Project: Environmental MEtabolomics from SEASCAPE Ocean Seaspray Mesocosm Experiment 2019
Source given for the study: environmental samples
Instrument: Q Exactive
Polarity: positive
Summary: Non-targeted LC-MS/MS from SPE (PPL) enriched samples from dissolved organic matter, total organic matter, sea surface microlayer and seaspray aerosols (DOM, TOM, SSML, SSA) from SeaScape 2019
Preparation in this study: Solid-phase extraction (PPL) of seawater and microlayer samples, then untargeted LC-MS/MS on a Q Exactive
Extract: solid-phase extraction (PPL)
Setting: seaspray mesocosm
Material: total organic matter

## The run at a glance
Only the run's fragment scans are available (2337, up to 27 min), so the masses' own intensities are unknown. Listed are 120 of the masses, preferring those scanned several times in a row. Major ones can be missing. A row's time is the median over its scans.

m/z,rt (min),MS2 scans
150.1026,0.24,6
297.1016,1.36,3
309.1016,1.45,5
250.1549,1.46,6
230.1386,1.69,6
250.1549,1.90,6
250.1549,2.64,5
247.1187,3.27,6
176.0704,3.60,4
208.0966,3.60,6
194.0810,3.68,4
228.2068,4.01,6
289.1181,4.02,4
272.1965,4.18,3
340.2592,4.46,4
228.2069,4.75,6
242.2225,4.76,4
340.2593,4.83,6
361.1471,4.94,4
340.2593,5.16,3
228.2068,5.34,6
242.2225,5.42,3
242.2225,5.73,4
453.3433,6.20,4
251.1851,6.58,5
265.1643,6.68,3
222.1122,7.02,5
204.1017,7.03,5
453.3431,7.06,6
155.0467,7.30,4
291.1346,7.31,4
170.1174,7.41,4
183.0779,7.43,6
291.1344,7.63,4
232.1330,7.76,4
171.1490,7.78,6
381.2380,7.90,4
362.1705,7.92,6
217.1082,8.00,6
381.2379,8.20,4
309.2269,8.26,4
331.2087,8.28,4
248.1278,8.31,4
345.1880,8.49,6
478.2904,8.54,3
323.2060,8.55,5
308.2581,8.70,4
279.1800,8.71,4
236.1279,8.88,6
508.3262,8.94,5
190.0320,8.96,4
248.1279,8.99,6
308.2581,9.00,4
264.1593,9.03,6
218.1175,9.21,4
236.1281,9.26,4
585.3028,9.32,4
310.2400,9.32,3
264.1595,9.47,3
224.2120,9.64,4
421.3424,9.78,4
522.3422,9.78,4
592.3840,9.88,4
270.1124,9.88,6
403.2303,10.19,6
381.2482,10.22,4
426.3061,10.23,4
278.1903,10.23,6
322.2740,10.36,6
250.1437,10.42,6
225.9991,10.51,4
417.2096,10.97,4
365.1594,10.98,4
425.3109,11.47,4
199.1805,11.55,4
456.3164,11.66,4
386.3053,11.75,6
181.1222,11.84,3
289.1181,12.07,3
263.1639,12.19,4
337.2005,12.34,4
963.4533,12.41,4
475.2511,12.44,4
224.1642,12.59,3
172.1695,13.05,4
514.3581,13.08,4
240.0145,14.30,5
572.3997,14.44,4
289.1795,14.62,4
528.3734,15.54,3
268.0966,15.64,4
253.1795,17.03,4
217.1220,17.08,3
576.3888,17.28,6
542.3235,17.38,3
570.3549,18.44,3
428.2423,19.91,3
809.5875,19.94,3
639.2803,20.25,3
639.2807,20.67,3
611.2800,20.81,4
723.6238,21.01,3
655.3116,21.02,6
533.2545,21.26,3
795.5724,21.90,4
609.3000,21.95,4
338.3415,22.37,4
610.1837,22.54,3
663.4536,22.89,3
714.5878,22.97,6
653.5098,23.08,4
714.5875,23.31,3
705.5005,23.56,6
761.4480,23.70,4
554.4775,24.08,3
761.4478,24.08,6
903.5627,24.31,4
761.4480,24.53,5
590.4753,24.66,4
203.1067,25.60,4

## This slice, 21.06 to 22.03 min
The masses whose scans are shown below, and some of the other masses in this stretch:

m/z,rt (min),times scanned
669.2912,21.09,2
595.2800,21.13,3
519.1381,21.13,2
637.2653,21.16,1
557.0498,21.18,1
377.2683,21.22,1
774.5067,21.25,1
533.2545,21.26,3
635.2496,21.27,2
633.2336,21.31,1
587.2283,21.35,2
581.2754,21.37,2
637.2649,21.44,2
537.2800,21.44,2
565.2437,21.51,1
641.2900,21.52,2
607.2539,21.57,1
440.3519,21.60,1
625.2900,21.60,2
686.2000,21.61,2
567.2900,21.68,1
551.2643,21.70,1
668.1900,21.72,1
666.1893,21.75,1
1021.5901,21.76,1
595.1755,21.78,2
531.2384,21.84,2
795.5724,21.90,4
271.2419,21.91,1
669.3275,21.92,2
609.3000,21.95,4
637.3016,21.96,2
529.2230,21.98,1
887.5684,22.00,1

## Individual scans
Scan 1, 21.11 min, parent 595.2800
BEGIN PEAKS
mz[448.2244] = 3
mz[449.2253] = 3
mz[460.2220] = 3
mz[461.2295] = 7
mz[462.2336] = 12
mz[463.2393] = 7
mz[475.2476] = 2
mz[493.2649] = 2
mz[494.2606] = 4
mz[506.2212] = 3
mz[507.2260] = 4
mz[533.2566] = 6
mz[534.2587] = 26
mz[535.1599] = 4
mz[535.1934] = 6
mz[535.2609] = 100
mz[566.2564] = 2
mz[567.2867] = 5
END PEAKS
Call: Unknown.

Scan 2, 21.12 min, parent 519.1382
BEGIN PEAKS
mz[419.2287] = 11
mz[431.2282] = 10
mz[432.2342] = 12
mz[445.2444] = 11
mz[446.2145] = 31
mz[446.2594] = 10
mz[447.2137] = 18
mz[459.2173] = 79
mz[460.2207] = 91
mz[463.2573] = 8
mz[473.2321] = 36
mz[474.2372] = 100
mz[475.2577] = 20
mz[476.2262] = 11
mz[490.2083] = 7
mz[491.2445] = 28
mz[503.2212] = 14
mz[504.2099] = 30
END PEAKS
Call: Reads as siloxane background ion. A better scan would help confirm this. (p = 0.93)

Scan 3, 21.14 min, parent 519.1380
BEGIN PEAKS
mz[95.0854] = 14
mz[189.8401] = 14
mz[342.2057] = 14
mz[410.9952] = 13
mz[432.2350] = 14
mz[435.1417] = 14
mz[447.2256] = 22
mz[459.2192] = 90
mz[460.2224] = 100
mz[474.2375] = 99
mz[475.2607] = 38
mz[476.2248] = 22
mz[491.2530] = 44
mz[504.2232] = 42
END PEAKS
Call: Reads as siloxane background ion. A better scan would help confirm this. (p = 0.93)

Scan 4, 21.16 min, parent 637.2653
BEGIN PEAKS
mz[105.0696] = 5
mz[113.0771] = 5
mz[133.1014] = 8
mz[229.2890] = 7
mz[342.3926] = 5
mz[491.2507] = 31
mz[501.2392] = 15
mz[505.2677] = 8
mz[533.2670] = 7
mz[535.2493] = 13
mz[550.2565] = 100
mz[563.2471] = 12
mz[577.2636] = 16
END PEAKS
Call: Small ions: 133.1014 C10H13+, 105.0696 C8H9+. Formula candidates: C36H37N4O7+, score 0.08.

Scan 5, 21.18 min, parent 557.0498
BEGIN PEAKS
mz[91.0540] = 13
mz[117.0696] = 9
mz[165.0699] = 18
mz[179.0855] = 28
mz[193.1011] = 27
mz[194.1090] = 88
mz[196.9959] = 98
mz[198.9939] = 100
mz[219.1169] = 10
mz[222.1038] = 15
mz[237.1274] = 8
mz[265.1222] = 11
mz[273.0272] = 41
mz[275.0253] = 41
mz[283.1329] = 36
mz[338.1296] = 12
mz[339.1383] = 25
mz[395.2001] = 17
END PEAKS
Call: Small ions: 117.0696 C9H9+, 91.0540 C7H7+.

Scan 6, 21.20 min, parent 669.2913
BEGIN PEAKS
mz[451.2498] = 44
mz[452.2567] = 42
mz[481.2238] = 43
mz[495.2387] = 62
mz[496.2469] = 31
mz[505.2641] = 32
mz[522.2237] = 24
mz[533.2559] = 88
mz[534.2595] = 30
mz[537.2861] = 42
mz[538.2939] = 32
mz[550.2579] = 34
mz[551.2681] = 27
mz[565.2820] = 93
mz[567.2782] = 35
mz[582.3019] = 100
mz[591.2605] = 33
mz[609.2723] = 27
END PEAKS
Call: Formula candidates: C31H50NaO12S+, score 0.13.

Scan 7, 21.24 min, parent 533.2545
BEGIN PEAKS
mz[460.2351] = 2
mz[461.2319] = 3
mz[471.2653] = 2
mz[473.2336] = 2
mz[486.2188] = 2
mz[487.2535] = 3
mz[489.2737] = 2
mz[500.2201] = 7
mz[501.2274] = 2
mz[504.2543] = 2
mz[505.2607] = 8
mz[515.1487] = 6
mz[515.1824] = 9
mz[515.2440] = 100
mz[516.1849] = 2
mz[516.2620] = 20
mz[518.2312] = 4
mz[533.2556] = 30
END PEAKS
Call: Likely formula C33H32N4O3 ([M+H]+, ion C33H33N4O3+). (p = 0.76).
Peak assignments: m/z 533.2556 C33H33N4O3+ (precursor) | m/z 515.2440 C33H31N4O2+ (H2O lost) | m/z 505.2607 C32H33N4O2+ (CO lost)

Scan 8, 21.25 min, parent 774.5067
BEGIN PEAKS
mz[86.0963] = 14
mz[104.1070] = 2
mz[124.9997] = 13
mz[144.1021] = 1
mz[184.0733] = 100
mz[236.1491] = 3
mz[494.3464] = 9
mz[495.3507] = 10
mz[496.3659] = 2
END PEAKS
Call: Level 3: PC 36:8 | C44H72NO8P | [M+H]+. Sum composition; the individual chains are not resolved.
Peak assignments: m/z 184.0733 C5H15NO4P+ | m/z 124.9997 C2H6O4P+ | m/z 86.0963 C5H12N+

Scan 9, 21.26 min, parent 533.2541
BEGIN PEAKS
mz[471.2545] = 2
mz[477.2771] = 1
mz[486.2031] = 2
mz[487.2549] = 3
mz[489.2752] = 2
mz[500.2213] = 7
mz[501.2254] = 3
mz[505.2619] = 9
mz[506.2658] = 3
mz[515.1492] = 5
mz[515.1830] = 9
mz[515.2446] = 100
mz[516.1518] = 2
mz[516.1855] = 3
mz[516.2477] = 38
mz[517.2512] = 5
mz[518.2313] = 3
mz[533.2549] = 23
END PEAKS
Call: Likely formula C33H32N4O3 ([M+H]+, ion C33H33N4O3+). A better scan would help confirm this. (p = 0.75).
Peak assignments: m/z 533.2549 C33H33N4O3+ (precursor) | m/z 515.2446 C33H31N4O2+ (H2O lost)

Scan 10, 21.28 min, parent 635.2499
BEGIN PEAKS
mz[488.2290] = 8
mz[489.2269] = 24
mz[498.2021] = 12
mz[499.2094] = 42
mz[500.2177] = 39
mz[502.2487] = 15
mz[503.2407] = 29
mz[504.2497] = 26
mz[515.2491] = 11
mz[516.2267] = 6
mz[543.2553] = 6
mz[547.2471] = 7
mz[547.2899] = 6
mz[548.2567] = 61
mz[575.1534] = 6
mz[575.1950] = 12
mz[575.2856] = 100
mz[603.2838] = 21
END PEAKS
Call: Formula candidates: C31H38F3N4O5S+, score 0.10.

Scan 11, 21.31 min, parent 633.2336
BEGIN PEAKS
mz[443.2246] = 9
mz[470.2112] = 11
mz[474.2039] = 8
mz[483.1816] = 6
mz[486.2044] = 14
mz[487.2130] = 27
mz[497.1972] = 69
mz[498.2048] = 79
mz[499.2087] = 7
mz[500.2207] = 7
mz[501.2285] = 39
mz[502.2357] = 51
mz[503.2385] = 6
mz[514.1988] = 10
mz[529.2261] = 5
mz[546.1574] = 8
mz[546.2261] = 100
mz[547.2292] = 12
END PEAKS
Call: Formula candidates: C36H33N4O7+, score 0.08.

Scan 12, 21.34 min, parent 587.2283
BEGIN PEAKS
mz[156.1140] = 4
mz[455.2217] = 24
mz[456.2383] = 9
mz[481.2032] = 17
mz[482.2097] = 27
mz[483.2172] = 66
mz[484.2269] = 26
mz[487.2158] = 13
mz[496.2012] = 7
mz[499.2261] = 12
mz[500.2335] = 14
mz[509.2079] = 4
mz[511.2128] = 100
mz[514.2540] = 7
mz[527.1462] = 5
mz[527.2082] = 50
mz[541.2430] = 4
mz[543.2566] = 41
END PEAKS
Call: Best ion formula, uncertain: C35H31N4O5+. (p = 0.57).
Peak assignments: m/z 527.2082 C33H27N4O3+ (C2H4O2 lost) | m/z 511.2128 C33H27N4O2+ (C2H4O3 lost) | m/z 509.2079 C31H29N2O5+ (C4H2N2 lost) | m/z 500.2335 C33H30N3O2+ (C2HNO3 lost) | m/z 499.2261 C33H29N3O2+• | m/z 496.2012 C33H26N3O2+ (C2H5NO3 lost) | m/z 484.2269 C34H30NO2+ (CHN3O3 lost)

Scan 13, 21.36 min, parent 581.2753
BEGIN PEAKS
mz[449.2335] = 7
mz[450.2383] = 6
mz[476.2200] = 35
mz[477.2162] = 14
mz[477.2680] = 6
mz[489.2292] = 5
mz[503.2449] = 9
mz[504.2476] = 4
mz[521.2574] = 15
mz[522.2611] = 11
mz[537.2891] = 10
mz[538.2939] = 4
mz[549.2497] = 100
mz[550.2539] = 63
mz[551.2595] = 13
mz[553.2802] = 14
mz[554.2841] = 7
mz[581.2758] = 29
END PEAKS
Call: Likely formula C34H36N4O5 ([M+H]+, ion C34H37N4O5+). (p = 0.80). Class: Tetrapyrroles and derivatives.
Peak assignments: m/z 581.2758 C34H37N4O5+ (precursor) | m/z 553.2802 C33H37N4O4+ (CO lost) | m/z 549.2497 C33H33N4O4+ (CH4O lost) | m/z 522.2611 C32H34N4O3+• | m/z 489.2292 C31H29N4O2+ (C3H8O3 lost) | m/z 477.2162 C31H29N2O3+ (C3H8N2O2 lost) | m/z 450.2383 C26H32N3O4+ (C8H5NO lost) | m/z 449.2335 C29H29N4O+ (C5H8O4 lost)

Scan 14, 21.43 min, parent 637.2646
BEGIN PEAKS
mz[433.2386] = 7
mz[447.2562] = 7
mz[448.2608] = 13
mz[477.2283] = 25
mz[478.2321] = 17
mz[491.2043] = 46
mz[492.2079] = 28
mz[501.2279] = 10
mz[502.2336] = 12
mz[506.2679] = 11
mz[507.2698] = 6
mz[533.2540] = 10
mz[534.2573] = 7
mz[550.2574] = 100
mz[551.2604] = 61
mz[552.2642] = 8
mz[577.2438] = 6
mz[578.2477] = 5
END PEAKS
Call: Best ion formula, uncertain: C36H37N4O7+. The call may need more than this one scan. (p = 0.55).
Peak assignments: m/z 577.2438 C34H33N4O5+ (C2H4O2 lost) | m/z 550.2574 C35H36NO5+ (CHN3O2 lost) | m/z 506.2679 C34H36NO3+ (C2HN3O4 lost) | m/z 502.2336 C29H32N3O5+ (C7H5NO2 lost) | m/z 492.2079 C34H26N3O+ | m/z 478.2321 C27H32N3O5+ (C9H5NO2 lost) | m/z 448.2608 C30H32N4+• | m/z 433.2386 C29H29N4+

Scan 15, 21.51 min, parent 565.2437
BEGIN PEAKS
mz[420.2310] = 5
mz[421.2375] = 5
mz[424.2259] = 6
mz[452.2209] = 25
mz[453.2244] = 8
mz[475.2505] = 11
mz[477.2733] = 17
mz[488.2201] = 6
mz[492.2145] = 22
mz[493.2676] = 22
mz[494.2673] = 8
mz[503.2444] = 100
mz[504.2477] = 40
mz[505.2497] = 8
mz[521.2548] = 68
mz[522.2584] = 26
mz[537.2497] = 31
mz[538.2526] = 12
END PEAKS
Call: Precursor loses CO to 537.2497, CO2 to 521.2548.

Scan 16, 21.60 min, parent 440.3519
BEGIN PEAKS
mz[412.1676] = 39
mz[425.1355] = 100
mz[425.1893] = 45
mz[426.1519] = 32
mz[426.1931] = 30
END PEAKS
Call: The ion is C29H46NO2+. A better scan would help confirm this.

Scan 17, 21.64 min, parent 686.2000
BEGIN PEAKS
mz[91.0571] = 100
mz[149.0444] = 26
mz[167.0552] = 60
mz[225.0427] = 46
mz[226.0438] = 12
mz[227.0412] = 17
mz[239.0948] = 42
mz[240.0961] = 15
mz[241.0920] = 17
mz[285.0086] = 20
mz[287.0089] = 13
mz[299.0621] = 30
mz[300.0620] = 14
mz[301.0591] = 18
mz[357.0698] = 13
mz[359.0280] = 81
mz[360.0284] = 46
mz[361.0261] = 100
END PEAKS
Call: Small ions: 149.0444 C5H9O5+.

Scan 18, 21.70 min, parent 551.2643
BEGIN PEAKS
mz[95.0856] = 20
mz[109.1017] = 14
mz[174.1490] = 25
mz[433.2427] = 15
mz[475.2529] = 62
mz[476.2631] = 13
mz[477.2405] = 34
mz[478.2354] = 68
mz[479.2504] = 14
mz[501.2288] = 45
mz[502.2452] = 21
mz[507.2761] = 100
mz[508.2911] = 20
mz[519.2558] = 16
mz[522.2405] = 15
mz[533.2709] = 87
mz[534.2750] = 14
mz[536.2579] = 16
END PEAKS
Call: Small ions: 174.1490 C9H20NO2+, 95.0856 C7H11+.

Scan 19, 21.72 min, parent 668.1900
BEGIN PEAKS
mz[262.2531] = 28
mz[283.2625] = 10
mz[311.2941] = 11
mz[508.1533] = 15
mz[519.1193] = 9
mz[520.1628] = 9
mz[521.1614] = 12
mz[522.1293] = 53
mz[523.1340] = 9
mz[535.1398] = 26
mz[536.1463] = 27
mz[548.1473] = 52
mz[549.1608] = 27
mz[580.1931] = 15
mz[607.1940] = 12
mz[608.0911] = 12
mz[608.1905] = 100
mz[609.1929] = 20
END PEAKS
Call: Precursor loses C5H8O4 to 536.1463. Formula candidates: C32H34N3O11S+, score 0.16.

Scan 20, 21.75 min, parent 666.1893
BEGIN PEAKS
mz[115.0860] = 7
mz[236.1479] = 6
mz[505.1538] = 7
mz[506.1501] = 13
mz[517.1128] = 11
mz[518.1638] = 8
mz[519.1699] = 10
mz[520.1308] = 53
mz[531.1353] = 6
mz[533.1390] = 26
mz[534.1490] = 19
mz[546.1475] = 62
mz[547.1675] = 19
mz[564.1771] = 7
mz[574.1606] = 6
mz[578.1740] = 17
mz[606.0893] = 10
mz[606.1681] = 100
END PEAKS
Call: Precursor loses C2H4O2 to 606.1681, C6H10O4 to 520.1308. Small ions: 115.0860 C5H11N2O+.

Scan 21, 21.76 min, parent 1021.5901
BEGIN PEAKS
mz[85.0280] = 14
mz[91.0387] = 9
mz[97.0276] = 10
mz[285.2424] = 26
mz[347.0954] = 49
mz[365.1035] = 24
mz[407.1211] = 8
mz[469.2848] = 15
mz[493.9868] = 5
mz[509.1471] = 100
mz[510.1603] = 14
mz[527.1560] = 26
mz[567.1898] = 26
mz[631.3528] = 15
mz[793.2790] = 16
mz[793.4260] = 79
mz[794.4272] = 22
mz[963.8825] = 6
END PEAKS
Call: Small ions: 91.0387 C3H7O3+, 85.0280 C4H5O2+.

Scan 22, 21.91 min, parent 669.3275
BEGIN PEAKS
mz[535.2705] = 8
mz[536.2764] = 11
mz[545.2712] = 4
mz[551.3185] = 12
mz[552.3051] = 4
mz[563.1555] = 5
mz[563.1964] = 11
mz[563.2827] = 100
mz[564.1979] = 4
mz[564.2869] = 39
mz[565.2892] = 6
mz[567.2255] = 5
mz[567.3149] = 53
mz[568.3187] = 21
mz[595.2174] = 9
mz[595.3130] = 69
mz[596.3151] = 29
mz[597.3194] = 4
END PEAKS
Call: The ion is C38H45N4O7+. A better scan would help confirm this.

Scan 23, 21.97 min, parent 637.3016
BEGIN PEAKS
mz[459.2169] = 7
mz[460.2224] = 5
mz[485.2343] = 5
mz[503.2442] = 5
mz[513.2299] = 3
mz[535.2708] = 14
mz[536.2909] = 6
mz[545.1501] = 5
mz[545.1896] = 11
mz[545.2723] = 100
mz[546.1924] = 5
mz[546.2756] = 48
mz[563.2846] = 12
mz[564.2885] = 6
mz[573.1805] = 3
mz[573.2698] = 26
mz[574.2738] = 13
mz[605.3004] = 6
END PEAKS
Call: The ion is C37H41N4O6+. A better scan would help confirm this.

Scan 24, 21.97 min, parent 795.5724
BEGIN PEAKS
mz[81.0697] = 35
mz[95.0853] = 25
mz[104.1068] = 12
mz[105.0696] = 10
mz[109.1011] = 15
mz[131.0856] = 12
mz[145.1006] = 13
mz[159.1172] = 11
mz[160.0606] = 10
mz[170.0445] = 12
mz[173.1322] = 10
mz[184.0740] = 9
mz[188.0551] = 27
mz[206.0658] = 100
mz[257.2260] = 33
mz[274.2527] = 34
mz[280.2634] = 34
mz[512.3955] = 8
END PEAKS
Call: Small ions: 173.1322 C13H17+, 160.0606 C6H10NO4+, 159.1172 C12H15+, 145.1006 C11H13+, 131.0856 C10H11+, 109.1011 C8H13+, 105.0696 C8H9+, 104.1068 C5H14NO+, 95.0853 C7H11+, 81.0697 C6H9+.

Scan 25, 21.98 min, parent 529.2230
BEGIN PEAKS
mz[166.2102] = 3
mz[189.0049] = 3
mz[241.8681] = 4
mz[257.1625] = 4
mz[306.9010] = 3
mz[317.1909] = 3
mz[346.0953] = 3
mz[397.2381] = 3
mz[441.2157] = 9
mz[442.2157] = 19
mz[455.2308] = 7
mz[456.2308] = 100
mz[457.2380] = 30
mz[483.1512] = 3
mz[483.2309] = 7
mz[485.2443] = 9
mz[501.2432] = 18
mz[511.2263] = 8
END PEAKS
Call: Likely formula C33H28N4O3 ([M+H]+, ion C33H29N4O3+). A better scan would help confirm this. (p = 0.75).
Candidates for C33H28N4O3 [M+H]+, with the chance of each: Cc1cc(C)c(-c2c3nc(cc4nc(cc5[nH]c(c6c7[nH]c2cc7C(=O)OC6=O)CC5(C)C)C=C4)C=C3)c(C)c1 0.21 | not listed 0.79
Peak assignments: m/z 457.2380 C31H29N4+ (C2O3 lost) | m/z 456.2308 C31H28N4+• | m/z 442.2157 C32H28NO+ (CHN3O2 lost)

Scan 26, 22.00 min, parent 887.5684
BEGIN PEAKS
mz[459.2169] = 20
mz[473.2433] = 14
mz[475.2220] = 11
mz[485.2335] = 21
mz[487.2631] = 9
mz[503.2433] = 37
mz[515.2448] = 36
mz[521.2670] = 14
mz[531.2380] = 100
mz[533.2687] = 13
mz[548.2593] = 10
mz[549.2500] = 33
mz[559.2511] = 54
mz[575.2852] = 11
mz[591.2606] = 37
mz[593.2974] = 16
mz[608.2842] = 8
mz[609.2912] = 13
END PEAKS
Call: Likely formula C55H74N4O6 ([M+H]+, ion C55H75N4O6+). (p = 0.75). Class: Tetrapyrroles and derivatives.
Candidates for C55H74N4O6 [M+H]+, with the chance of each: Bacteriochlorophyll B, CC=C1c2cc3[nH]c4c(c3C)C(=O)C(C(=O)OC)c4c3nc(cc4[nH]c(cc(n2)C1C)c(C(C)=O)c4C)C(C)C3CCC(=O)OCC=C(C)CCCC(C)CCCC(C)CCCC(C)C 0.21 | C=Cc1c(=CO)c2cc3nc(c4c5nc(cc6[nH]c(cc1[nH]2)c(C)c6CC)=C(C)C5=C(O)C4C(=O)OC)C(CCC(=O)OCC=C(C)CCCC(C)CCCC(C)CCCC(C)C)C3C 0.03 | not listed 0.76
Peak assignments: m/z 591.2606 C35H35N4O5+ | m/z 575.2852 C32H39N4O6+ | m/z 549.2500 C33H33N4O4+ | m/z 533.2687 C36H37O4+ | m/z 531.2380 C33H31N4O3+ | m/z 515.2448 C33H31N4O2+ | m/z 487.2631 C35H35O2+ | m/z 475.2220 C28H31N2O5+ | m/z 473.2433 C29H33N2O4+

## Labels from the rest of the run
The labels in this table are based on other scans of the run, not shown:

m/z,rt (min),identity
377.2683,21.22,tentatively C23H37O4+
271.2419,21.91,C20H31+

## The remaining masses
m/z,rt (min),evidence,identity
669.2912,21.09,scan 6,unassigned
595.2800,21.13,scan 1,unassigned
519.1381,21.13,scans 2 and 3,probably a siloxane background ion
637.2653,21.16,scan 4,unassigned
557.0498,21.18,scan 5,unassigned
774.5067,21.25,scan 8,"PC 36:8, C44H72NO8P [M+H]+"
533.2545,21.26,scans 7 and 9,probably C33H32N4O3 [M+H]+
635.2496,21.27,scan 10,unassigned
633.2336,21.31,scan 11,unassigned
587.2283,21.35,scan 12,tentatively C35H31N4O5+
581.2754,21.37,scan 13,probably C34H36N4O5 [M+H]+
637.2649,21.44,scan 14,tentatively C36H37N4O7+
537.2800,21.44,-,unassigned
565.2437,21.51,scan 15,unassigned
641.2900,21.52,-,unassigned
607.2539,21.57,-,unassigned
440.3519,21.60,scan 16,probably C29H46NO2+
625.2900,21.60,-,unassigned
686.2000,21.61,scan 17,unassigned
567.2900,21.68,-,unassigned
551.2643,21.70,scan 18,unassigned
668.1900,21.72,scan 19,unassigned
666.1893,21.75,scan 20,unassigned
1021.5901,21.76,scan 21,unassigned
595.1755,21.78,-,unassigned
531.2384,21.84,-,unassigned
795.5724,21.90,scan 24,unassigned
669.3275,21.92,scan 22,probably C38H45N4O7+
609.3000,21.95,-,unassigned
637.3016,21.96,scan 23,probably C37H41N4O6+
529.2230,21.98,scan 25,probably C33H28N4O3 [M+H]+
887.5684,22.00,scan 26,probably C55H74N4O6 [M+H]+